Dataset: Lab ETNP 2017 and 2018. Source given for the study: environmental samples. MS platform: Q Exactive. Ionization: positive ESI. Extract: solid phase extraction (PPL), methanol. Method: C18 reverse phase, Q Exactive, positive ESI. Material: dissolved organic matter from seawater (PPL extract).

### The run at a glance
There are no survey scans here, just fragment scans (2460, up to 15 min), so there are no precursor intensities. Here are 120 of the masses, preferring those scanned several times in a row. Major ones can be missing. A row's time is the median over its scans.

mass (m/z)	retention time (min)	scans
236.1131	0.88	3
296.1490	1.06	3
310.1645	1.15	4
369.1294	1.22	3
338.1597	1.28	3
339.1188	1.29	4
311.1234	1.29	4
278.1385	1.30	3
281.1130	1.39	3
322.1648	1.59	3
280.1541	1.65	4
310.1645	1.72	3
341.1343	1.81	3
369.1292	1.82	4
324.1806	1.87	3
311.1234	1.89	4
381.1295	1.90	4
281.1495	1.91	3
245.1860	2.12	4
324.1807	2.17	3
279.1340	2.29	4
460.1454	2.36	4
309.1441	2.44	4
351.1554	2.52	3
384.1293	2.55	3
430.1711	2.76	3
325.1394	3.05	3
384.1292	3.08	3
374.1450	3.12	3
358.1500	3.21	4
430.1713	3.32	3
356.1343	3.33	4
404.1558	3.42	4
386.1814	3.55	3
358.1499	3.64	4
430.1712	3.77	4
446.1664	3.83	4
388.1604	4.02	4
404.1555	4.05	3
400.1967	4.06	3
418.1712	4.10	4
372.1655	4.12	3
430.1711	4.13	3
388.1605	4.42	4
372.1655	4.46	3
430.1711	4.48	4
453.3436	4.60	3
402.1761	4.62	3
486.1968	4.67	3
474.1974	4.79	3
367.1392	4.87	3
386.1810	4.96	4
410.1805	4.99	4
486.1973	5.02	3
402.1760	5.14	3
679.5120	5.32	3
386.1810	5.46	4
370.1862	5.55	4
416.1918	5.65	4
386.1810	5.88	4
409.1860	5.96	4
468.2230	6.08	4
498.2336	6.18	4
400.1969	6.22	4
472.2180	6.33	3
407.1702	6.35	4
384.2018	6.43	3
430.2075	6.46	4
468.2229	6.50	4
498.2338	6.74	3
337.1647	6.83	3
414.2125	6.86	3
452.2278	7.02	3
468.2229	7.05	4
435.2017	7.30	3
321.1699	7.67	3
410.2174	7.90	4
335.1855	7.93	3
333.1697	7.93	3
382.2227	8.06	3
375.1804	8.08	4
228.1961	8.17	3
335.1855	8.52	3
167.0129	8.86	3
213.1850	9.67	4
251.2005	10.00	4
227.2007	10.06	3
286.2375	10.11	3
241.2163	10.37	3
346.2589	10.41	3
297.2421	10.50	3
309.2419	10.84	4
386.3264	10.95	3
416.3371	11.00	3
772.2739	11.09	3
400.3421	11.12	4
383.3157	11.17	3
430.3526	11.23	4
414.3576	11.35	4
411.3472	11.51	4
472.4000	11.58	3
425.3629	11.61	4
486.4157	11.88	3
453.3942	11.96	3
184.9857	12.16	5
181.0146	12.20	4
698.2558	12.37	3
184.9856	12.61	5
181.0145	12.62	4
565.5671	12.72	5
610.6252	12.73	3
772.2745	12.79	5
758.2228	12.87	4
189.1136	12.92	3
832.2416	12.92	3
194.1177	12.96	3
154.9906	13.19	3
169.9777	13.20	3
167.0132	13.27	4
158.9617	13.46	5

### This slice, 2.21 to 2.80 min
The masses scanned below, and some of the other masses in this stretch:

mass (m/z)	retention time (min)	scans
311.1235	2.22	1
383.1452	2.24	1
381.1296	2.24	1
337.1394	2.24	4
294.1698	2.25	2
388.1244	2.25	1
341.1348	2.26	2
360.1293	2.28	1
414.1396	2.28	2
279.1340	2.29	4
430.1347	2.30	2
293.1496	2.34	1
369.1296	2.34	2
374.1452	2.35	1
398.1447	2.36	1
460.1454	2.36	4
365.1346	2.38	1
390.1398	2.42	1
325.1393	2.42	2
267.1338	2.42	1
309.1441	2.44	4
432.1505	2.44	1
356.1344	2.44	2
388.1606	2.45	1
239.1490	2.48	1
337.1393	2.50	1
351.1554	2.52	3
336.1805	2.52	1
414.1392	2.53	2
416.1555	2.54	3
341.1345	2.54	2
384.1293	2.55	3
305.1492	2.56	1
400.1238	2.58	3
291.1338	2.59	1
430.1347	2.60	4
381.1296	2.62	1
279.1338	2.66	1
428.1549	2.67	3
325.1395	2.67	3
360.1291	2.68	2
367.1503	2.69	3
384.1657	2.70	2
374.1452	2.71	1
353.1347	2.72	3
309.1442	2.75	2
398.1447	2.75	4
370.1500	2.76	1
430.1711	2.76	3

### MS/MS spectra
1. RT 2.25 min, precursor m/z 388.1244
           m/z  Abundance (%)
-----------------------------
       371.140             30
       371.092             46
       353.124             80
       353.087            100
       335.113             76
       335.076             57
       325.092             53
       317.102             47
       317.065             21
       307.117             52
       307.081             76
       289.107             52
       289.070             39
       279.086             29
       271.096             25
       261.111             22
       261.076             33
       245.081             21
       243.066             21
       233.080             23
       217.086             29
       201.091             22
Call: C16H22NO10+; most likely C16H18O10 as [M+NH4]+. No structure assigned.
Peak assignments: m/z 201.091 C13H13O2+; m/z 217.086 C13H13O3+; m/z 233.080 C13H13O4+; m/z 243.066 C14H11O4+; m/z 245.081 C14H13O4+; m/z 261.076 C14H13O5+; m/z 261.111 C15H17O4+; m/z 279.086 C14H15O6+; m/z 289.070 C15H13O6+; m/z 307.081 C15H15O7+; m/z 317.065 C16H13O7+; m/z 325.092 C15H17O8+; m/z 335.076 C16H15O8+; m/z 353.087 C16H17O9+

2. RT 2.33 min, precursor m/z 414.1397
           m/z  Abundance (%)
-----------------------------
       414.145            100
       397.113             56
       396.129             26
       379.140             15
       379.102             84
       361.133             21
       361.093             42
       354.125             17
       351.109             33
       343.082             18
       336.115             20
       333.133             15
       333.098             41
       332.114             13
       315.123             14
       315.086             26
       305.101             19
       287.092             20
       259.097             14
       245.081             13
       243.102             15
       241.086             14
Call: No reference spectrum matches. Ranked ion formulas (unconfirmed): C18H24NO10+ 0.85. Assuming C18H24NO10+: assigned ions: 397.113 C18H21O10+, 396.129 C18H22NO9+, 379.102 C18H19O9+, 361.093 C18H17O8+, 351.109 C17H19O8+, 343.082 C18H15O7+, 333.098 C17H17O7+, 332.114 C17H18NO6+, 315.086 C17H15O6+, 305.101 C16H17O6+, 287.092 C16H15O5+, 259.097 C15H15O4+, 245.081 C14H13O4+, 243.102 C15H15O3+, 241.086 C15H13O3+. Precursor loses NH3 to 397.113, H2O to 396.129, H2O + NH3 to 379.102.

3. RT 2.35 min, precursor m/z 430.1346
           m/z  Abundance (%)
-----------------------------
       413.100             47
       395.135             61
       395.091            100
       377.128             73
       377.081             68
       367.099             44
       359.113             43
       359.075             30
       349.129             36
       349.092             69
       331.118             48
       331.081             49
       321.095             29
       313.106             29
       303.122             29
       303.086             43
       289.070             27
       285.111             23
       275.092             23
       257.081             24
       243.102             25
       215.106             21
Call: C18H24NO11+; most likely C18H20O11 as [M+NH4]+. No structure assigned.
Peak assignments: m/z 215.106 C14H15O2+; m/z 243.102 C15H15O3+; m/z 257.081 C15H13O4+; m/z 275.092 C15H15O5+; m/z 285.111 C17H17O4+; m/z 289.070 C15H13O6+; m/z 303.086 C16H15O6+; m/z 303.122 C17H19O5+; m/z 321.095 C16H17O7+; m/z 331.081 C17H15O7+; m/z 349.092 C17H17O8+; m/z 359.075 C18H15O8+

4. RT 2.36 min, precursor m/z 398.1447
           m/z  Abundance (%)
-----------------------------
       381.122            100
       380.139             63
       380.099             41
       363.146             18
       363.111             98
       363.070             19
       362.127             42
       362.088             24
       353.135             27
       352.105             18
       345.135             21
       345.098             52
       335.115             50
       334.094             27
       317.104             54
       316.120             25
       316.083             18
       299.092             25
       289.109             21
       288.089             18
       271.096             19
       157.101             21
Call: Ion formula C18H24NO9+; adduct and structure open. Another ion of the same compound would help confirm this.

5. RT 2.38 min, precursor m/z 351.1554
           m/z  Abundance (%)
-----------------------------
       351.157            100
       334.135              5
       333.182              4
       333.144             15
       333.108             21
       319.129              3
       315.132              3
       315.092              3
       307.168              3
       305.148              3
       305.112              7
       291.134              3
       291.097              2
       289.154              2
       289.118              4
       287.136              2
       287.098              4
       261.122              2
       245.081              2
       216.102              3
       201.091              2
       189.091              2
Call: Tentative composition C17H23N2O6+.
Peak assignments: m/z 189.091 C12H13O2+; m/z 201.091 C13H13O2+; m/z 216.102 C13H14NO2+; m/z 245.081 C14H13O4+; m/z 261.122 C14H17N2O3+; m/z 287.136 C13H21NO6+•; m/z 289.118 C15H17N2O4+; m/z 289.154 C16H21N2O3+; m/z 291.097 C14H15N2O5+; m/z 291.134 C15H19N2O4+; m/z 305.112 C15H17N2O5+; m/z 305.148 C16H21N2O4+; m/z 319.129 C16H19N2O5+; m/z 333.144 C17H21N2O5+; m/z 351.157 precursor

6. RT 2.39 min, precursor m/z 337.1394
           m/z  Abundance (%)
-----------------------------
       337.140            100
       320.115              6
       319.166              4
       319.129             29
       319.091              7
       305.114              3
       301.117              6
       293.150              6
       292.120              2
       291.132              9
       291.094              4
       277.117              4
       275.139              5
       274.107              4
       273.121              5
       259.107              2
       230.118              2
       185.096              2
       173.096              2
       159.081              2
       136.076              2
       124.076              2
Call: C16H21N2O6+; most likely C16H20N2O6 as [M+H]+. No structure assigned.
Peak assignments: m/z 124.076 C7H10NO+; m/z 136.076 C8H10NO+; m/z 159.081 C11H11O+; m/z 173.096 C12H13O+; m/z 185.096 C13H13O+; m/z 230.118 C14H16NO2+; m/z 259.107 C14H15N2O3+; m/z 273.121 C12H19NO6+•; m/z 274.107 C15H16NO4+; m/z 275.139 C15H19N2O3+; m/z 277.117 C14H17N2O4+; m/z 293.150 C15H21N2O4+; m/z 301.117 C16H17N2O4+; m/z 305.114 C15H17N2O5+; m/z 319.129 C16H19N2O5+; m/z 337.140 precursor

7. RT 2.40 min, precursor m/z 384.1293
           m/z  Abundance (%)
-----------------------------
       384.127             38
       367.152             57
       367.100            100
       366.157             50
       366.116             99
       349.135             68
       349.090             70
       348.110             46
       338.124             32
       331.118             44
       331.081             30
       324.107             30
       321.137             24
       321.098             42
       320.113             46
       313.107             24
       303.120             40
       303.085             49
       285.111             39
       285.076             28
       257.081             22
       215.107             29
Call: Tentative composition C17H22NO9+.
Peak assignments: m/z 215.107 C14H15O2+; m/z 257.081 C15H13O4+; m/z 285.076 C16H13O5+; m/z 303.085 C16H15O6+; m/z 320.113 C16H18NO6+; m/z 321.098 C16H17O7+; m/z 324.107 C15H18NO7+; m/z 331.081 C17H15O7+; m/z 338.124 C16H20NO7+; m/z 349.090 C17H17O8+; m/z 384.127 precursor

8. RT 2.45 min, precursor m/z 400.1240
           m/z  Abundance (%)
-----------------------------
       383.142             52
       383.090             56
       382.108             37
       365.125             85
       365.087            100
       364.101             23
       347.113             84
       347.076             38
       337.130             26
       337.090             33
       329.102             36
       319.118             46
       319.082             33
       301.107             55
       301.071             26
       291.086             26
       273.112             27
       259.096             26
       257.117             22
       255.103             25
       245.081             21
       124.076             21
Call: Tentative composition C17H22NO10+.
Peak assignments: m/z 245.081 C14H13O4+; m/z 255.103 C16H15O3+; m/z 257.117 C16H17O3+; m/z 259.096 C15H15O4+; m/z 273.112 C16H17O4+; m/z 291.086 C15H15O6+; m/z 301.071 C16H13O6+; m/z 319.082 C16H15O7+; m/z 347.076 C17H15O8+; m/z 364.101 C17H18NO8+; m/z 365.087 C17H17O9+

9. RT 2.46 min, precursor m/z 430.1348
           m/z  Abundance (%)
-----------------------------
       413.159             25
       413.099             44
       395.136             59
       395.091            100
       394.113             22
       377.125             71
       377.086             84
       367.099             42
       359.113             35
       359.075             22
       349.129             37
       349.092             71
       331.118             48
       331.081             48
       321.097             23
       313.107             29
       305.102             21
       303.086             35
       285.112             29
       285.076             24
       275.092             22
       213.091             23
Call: Ion formula C18H24NO11+; adduct and structure open.
Peak assignments: m/z 213.091 C14H13O2+; m/z 275.092 C15H15O5+; m/z 285.076 C16H13O5+; m/z 285.112 C17H17O4+; m/z 303.086 C16H15O6+; m/z 305.102 C16H17O6+; m/z 321.097 C16H17O7+; m/z 331.081 C17H15O7+; m/z 349.092 C17H17O8+; m/z 359.075 C18H15O8+; m/z 377.086 C18H17O9+; m/z 394.113 C18H20NO9+

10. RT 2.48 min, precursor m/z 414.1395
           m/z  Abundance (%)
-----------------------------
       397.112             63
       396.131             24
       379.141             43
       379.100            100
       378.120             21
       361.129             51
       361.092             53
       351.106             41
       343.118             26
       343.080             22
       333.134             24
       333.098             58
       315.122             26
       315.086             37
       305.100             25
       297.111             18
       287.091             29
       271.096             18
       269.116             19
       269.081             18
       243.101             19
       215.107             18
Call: Ion formula C18H24NO10+; adduct and structure open.
Peak assignments: m/z 215.107 C14H15O2+; m/z 243.101 C15H15O3+; m/z 269.081 C16H13O4+; m/z 269.116 C17H17O3+; m/z 271.096 C16H15O4+; m/z 287.091 C16H15O5+; m/z 315.086 C17H15O6+; m/z 333.098 C17H17O7+; m/z 343.080 C18H15O7+; m/z 351.106 C17H19O8+; m/z 361.092 C18H17O8+; m/z 378.120 C18H20NO8+; m/z 396.131 C18H22NO9+; m/z 397.112 C18H21O10+

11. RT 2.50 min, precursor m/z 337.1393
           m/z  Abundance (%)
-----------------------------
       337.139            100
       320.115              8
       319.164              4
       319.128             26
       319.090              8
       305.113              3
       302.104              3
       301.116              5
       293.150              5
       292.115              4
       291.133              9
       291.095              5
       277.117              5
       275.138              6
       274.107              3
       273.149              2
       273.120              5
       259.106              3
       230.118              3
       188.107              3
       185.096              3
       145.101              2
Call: Tentative composition C16H21N2O6+.
Peak assignments: m/z 145.101 C11H13+; m/z 185.096 C13H13O+; m/z 188.107 C12H14NO+; m/z 230.118 C14H16NO2+; m/z 259.106 C11H17NO6+•; m/z 273.120 C12H19NO6+•; m/z 274.107 C15H16NO4+; m/z 275.138 C15H19N2O3+; m/z 277.117 C14H17N2O4+; m/z 291.133 C15H19N2O4+; m/z 293.150 C15H21N2O4+; m/z 302.104 C16H16NO5+; m/z 305.113 C15H17N2O5+; m/z 319.128 C16H19N2O5+; m/z 320.115 C16H18NO6+; m/z 337.139 precursor

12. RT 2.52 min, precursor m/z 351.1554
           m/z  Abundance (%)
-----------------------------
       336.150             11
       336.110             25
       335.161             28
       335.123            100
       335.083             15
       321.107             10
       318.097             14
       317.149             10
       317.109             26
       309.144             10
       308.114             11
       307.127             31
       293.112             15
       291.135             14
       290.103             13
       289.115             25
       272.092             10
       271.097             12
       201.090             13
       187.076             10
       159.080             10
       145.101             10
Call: Tentative composition C17H23N2O6+. This scan alone may not settle the call.

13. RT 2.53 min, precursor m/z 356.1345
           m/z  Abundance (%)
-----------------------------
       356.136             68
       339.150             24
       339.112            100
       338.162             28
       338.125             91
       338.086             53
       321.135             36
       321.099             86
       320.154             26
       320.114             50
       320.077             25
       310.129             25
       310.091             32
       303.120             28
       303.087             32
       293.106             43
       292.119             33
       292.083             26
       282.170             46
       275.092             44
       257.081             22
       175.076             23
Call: Tentative composition C16H22NO8+. This scan alone may not settle the call.
Peak assignments: m/z 175.076 C11H11O2+; m/z 257.081 C15H13O4+; m/z 275.092 C15H15O5+; m/z 292.083 C14H14NO6+; m/z 292.119 C15H18NO5+; m/z 303.087 C16H15O6+; m/z 310.091 C14H16NO7+; m/z 310.129 C15H20NO6+; m/z 320.114 C16H18NO6+; m/z 321.099 C16H17O7+; m/z 338.125 C16H20NO7+; m/z 356.136 precursor

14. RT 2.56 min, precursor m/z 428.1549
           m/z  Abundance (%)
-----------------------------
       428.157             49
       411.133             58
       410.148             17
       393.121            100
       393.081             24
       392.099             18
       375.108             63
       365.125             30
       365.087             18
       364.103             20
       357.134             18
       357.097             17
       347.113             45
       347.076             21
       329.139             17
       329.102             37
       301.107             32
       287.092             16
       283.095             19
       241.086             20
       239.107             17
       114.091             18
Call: Ion formula C19H26NO10+; adduct and structure open.
Peak assignments: m/z 239.107 C16H15O2+; m/z 283.095 C17H15O4+; m/z 287.092 C16H15O5+; m/z 301.107 C17H17O5+; m/z 329.102 C18H17O6+; m/z 347.076 C17H15O8+; m/z 347.113 C18H19O7+; m/z 357.097 C19H17O7+; m/z 364.103 C17H18NO8+; m/z 365.087 C17H17O9+; m/z 365.125 C18H21O8+; m/z 375.108 C19H19O8+; m/z 428.157 precursor

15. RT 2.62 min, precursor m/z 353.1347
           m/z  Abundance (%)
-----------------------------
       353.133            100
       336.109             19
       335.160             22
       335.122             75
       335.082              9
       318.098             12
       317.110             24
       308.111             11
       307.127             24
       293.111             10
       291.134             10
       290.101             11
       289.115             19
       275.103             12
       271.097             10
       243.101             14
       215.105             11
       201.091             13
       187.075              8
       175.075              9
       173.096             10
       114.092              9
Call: Tentative composition C16H21N2O7+. This scan alone may not settle the call.
Peak assignments: m/z 114.092 C6H12NO+; m/z 173.096 C12H13O+; m/z 175.075 C11H11O2+; m/z 187.075 C12H11O2+; m/z 201.091 C13H13O2+; m/z 243.101 C15H15O3+; m/z 275.103 C14H15N2O4+; m/z 289.115 C12H19NO7+•; m/z 290.101 C15H16NO5+; m/z 291.134 C15H19N2O4+; m/z 308.111 C15H18NO6+; m/z 318.098 C16H16NO6+; m/z 335.122 C16H19N2O6+; m/z 336.109 C16H18NO7+; m/z 353.133 precursor

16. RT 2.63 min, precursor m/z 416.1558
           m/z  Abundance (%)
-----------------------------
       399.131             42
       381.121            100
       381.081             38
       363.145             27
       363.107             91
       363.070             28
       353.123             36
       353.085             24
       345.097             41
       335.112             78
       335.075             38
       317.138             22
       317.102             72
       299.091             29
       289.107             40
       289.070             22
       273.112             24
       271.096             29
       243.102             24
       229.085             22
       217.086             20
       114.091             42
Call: Ion formula C18H26NO10+; adduct and structure open.
Peak assignments: m/z 217.086 C13H13O3+; m/z 243.102 C15H15O3+; m/z 271.096 C16H15O4+; m/z 273.112 C16H17O4+; m/z 289.070 C15H13O6+; m/z 289.107 C16H17O5+; m/z 299.091 C17H15O5+; m/z 317.102 C17H17O6+; m/z 335.075 C16H15O8+; m/z 335.112 C17H19O7+; m/z 345.097 C18H17O7+; m/z 353.085 C16H17O9+; m/z 353.123 C17H21O8+; m/z 363.107 C18H19O8+

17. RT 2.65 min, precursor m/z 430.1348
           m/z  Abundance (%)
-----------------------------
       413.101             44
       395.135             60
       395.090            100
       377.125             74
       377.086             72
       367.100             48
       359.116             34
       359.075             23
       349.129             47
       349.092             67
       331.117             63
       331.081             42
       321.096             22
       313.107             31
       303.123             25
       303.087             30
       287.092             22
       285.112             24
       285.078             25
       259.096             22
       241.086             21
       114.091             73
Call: Ion formula C18H24NO11+; adduct and structure open.
Peak assignments: m/z 241.086 C15H13O3+; m/z 259.096 C15H15O4+; m/z 285.112 C17H17O4+; m/z 287.092 C16H15O5+; m/z 303.087 C16H15O6+; m/z 303.123 C17H19O5+; m/z 321.096 C16H17O7+; m/z 331.081 C17H15O7+; m/z 349.092 C17H17O8+; m/z 359.075 C18H15O8+; m/z 377.086 C18H17O9+

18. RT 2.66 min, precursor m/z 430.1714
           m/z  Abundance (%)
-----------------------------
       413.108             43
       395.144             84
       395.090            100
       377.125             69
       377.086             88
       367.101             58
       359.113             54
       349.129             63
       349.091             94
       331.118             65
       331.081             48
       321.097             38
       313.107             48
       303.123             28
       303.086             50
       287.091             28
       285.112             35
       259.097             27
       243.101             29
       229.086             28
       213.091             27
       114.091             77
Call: Ion formula C19H28NO10+; adduct and structure open.
Peak assignments: m/z 213.091 C14H13O2+; m/z 229.086 C14H13O3+; m/z 285.112 C17H17O4+; m/z 287.091 C16H15O5+; m/z 303.086 C16H15O6+; m/z 303.123 C17H19O5+; m/z 313.107 C18H17O5+; m/z 321.097 C16H17O7+; m/z 331.081 C17H15O7+; m/z 331.118 C18H19O6+; m/z 349.091 C17H17O8+; m/z 349.129 C18H21O7+; m/z 359.113 C19H19O7+; m/z 367.101 C17H19O9+; m/z 377.125 C19H21O8+

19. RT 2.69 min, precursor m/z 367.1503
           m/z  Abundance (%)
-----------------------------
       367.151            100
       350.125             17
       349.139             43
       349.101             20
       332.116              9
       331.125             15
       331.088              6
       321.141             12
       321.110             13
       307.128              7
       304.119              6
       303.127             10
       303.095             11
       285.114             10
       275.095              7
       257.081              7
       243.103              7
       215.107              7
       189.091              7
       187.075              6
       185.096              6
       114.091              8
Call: Tentative composition C17H23N2O7+. This scan alone may not settle the call.
Peak assignments: m/z 114.091 C6H12NO+; m/z 185.096 C13H13O+; m/z 187.075 C12H11O2+; m/z 189.091 C12H13O2+; m/z 215.107 C14H15O2+; m/z 243.103 C15H15O3+; m/z 257.081 C15H13O4+; m/z 304.119 C16H18NO5+; m/z 307.128 C15H19N2O5+; m/z 349.139 C17H21N2O6+; m/z 350.125 C17H20NO7+; m/z 367.151 precursor

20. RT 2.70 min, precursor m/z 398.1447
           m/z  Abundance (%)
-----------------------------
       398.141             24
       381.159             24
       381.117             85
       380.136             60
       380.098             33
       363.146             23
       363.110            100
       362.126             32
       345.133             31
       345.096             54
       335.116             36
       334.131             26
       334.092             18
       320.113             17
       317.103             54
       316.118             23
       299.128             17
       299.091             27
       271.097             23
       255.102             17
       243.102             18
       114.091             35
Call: Ion formula C18H24NO9+; adduct and structure open.
Peak assignments: m/z 243.102 C15H15O3+; m/z 255.102 C16H15O3+; m/z 271.097 C16H15O4+; m/z 299.091 C17H15O5+; m/z 316.118 C17H18NO5+; m/z 317.103 C17H17O6+; m/z 320.113 C16H18NO6+; m/z 334.092 C16H16NO7+; m/z 334.131 C17H20NO6+; m/z 345.096 C18H17O7+; m/z 381.117 C18H21O9+; m/z 398.141 precursor

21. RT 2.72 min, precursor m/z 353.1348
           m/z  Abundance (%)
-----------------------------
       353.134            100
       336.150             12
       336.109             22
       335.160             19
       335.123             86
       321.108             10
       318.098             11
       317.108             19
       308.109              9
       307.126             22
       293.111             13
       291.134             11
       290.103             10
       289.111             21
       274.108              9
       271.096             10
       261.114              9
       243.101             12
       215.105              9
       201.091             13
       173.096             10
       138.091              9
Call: Tentative composition C16H21N2O7+. This scan alone may not settle the call.
Peak assignments: m/z 138.091 C8H12NO+; m/z 173.096 C12H13O+; m/z 201.091 C13H13O2+; m/z 243.101 C15H15O3+; m/z 274.108 C15H16NO4+; m/z 290.103 C15H16NO5+; m/z 291.134 C15H19N2O4+; m/z 318.098 C16H16NO6+; m/z 321.108 C15H17N2O6+; m/z 335.123 C16H19N2O6+; m/z 336.109 C16H18NO7+; m/z 353.134 precursor

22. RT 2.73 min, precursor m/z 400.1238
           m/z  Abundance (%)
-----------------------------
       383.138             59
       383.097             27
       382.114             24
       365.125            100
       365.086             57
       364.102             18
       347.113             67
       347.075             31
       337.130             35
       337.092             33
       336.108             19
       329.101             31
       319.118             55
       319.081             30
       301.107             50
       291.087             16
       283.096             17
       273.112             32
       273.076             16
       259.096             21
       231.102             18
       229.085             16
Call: Tentative composition C17H22NO10+.
Peak assignments: m/z 229.085 C14H13O3+; m/z 231.102 C14H15O3+; m/z 259.096 C15H15O4+; m/z 273.076 C15H13O5+; m/z 273.112 C16H17O4+; m/z 291.087 C15H15O6+; m/z 319.081 C16H15O7+; m/z 336.108 C16H18NO7+; m/z 337.092 C16H17O8+; m/z 347.075 C17H15O8+; m/z 364.102 C17H18NO8+; m/z 365.086 C17H17O9+; m/z 382.114 C17H20NO9+; m/z 383.097 C17H19O10+

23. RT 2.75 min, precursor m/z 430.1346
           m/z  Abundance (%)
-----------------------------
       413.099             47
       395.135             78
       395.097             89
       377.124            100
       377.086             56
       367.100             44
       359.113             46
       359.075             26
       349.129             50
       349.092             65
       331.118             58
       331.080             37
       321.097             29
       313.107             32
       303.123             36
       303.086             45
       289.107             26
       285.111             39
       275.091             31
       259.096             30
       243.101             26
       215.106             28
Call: C18H24NO11+; most likely C18H20O11 as [M+NH4]+. No structure assigned.
Peak assignments: m/z 215.106 C14H15O2+; m/z 243.101 C15H15O3+; m/z 259.096 C15H15O4+; m/z 275.091 C15H15O5+; m/z 285.111 C17H17O4+; m/z 289.107 C16H17O5+; m/z 303.086 C16H15O6+; m/z 303.123 C17H19O5+; m/z 321.097 C16H17O7+; m/z 331.080 C17H15O7+; m/z 349.092 C17H17O8+; m/z 359.075 C18H15O8+; m/z 377.086 C18H17O9+; m/z 395.097 C18H19O10+

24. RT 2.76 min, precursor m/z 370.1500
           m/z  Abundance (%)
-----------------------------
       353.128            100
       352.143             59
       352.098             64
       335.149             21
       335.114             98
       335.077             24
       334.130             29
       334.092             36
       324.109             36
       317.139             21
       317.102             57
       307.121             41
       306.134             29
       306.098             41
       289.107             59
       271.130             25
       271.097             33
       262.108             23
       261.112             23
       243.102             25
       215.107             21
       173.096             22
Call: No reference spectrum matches. No formula scored well. Precursor loses H2O + NH3 to 335.114, 2 H2O to 334.130, C2H6O to 324.109, CH2O2 + H2O to 306.134.

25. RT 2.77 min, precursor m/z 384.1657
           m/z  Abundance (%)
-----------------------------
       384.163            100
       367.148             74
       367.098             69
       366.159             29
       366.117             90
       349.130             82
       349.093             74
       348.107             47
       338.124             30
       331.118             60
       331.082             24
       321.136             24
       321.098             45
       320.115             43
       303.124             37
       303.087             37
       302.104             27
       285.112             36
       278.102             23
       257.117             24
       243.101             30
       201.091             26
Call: Ion formula C18H26NO8+; adduct and structure open.
Peak assignments: m/z 201.091 C13H13O2+; m/z 243.101 C15H15O3+; m/z 257.117 C16H17O3+; m/z 278.102 C14H16NO5+; m/z 285.112 C17H17O4+; m/z 303.087 C16H15O6+; m/z 303.124 C17H19O5+; m/z 321.098 C16H17O7+; m/z 331.118 C18H19O6+; m/z 338.124 C16H20NO7+; m/z 349.130 C18H21O7+; m/z 384.163 precursor

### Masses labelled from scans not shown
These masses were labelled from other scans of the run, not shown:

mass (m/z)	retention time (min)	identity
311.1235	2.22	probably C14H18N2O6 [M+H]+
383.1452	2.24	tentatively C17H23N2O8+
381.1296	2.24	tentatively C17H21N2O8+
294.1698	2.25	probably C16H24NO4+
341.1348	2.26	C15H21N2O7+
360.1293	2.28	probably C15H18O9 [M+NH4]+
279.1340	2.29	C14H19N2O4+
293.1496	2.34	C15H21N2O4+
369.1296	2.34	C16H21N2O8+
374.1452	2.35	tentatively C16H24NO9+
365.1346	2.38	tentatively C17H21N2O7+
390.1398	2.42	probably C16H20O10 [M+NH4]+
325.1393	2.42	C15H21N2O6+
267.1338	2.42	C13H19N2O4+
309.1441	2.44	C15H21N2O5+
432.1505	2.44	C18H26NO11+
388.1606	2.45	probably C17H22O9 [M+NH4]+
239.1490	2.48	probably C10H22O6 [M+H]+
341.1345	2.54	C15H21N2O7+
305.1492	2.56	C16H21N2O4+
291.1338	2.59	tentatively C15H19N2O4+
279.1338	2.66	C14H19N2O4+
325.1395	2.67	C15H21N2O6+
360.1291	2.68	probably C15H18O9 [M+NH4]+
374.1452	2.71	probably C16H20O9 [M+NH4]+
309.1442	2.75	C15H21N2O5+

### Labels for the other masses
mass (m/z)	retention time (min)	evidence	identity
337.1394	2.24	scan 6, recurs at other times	probably C16H20N2O6 [M+H]+ (perhaps background, or a peak's tail)
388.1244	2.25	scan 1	probably C16H18O10 [M+NH4]+
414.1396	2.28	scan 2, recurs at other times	no label (perhaps background, or a peak's tail)
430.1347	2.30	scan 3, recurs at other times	probably C18H20O11 [M+NH4]+ (perhaps background, or a peak's tail)
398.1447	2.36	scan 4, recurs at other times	probably C18H24NO9+ (perhaps background, or a peak's tail)
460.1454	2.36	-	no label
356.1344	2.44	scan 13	tentatively C16H22NO8+
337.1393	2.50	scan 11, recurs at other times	tentatively C16H21N2O6+ (perhaps background, or a peak's tail)
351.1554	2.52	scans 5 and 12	tentatively C17H23N2O6+
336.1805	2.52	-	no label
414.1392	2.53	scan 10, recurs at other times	C18H24NO10+ (perhaps background, or a peak's tail)
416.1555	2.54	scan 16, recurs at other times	C18H26NO10+ (perhaps background, or a peak's tail)
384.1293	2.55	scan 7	tentatively C17H22NO9+
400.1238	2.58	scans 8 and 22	tentatively C17H22NO10+
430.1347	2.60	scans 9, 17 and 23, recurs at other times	probably C18H20O11 [M+NH4]+ (perhaps background, or a peak's tail)
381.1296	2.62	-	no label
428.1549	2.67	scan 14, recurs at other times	C19H26NO10+ (perhaps background, or a peak's tail)
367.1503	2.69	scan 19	tentatively C17H23N2O7+
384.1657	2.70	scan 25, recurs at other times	C18H26NO8+ (perhaps background, or a peak's tail)
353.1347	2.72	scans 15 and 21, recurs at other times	tentatively C16H21N2O7+ (perhaps background, or a peak's tail)
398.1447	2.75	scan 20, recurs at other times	C18H24NO9+ (perhaps background, or a peak's tail)
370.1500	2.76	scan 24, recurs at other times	no label (perhaps background, or a peak's tail)
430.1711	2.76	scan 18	C19H28NO10+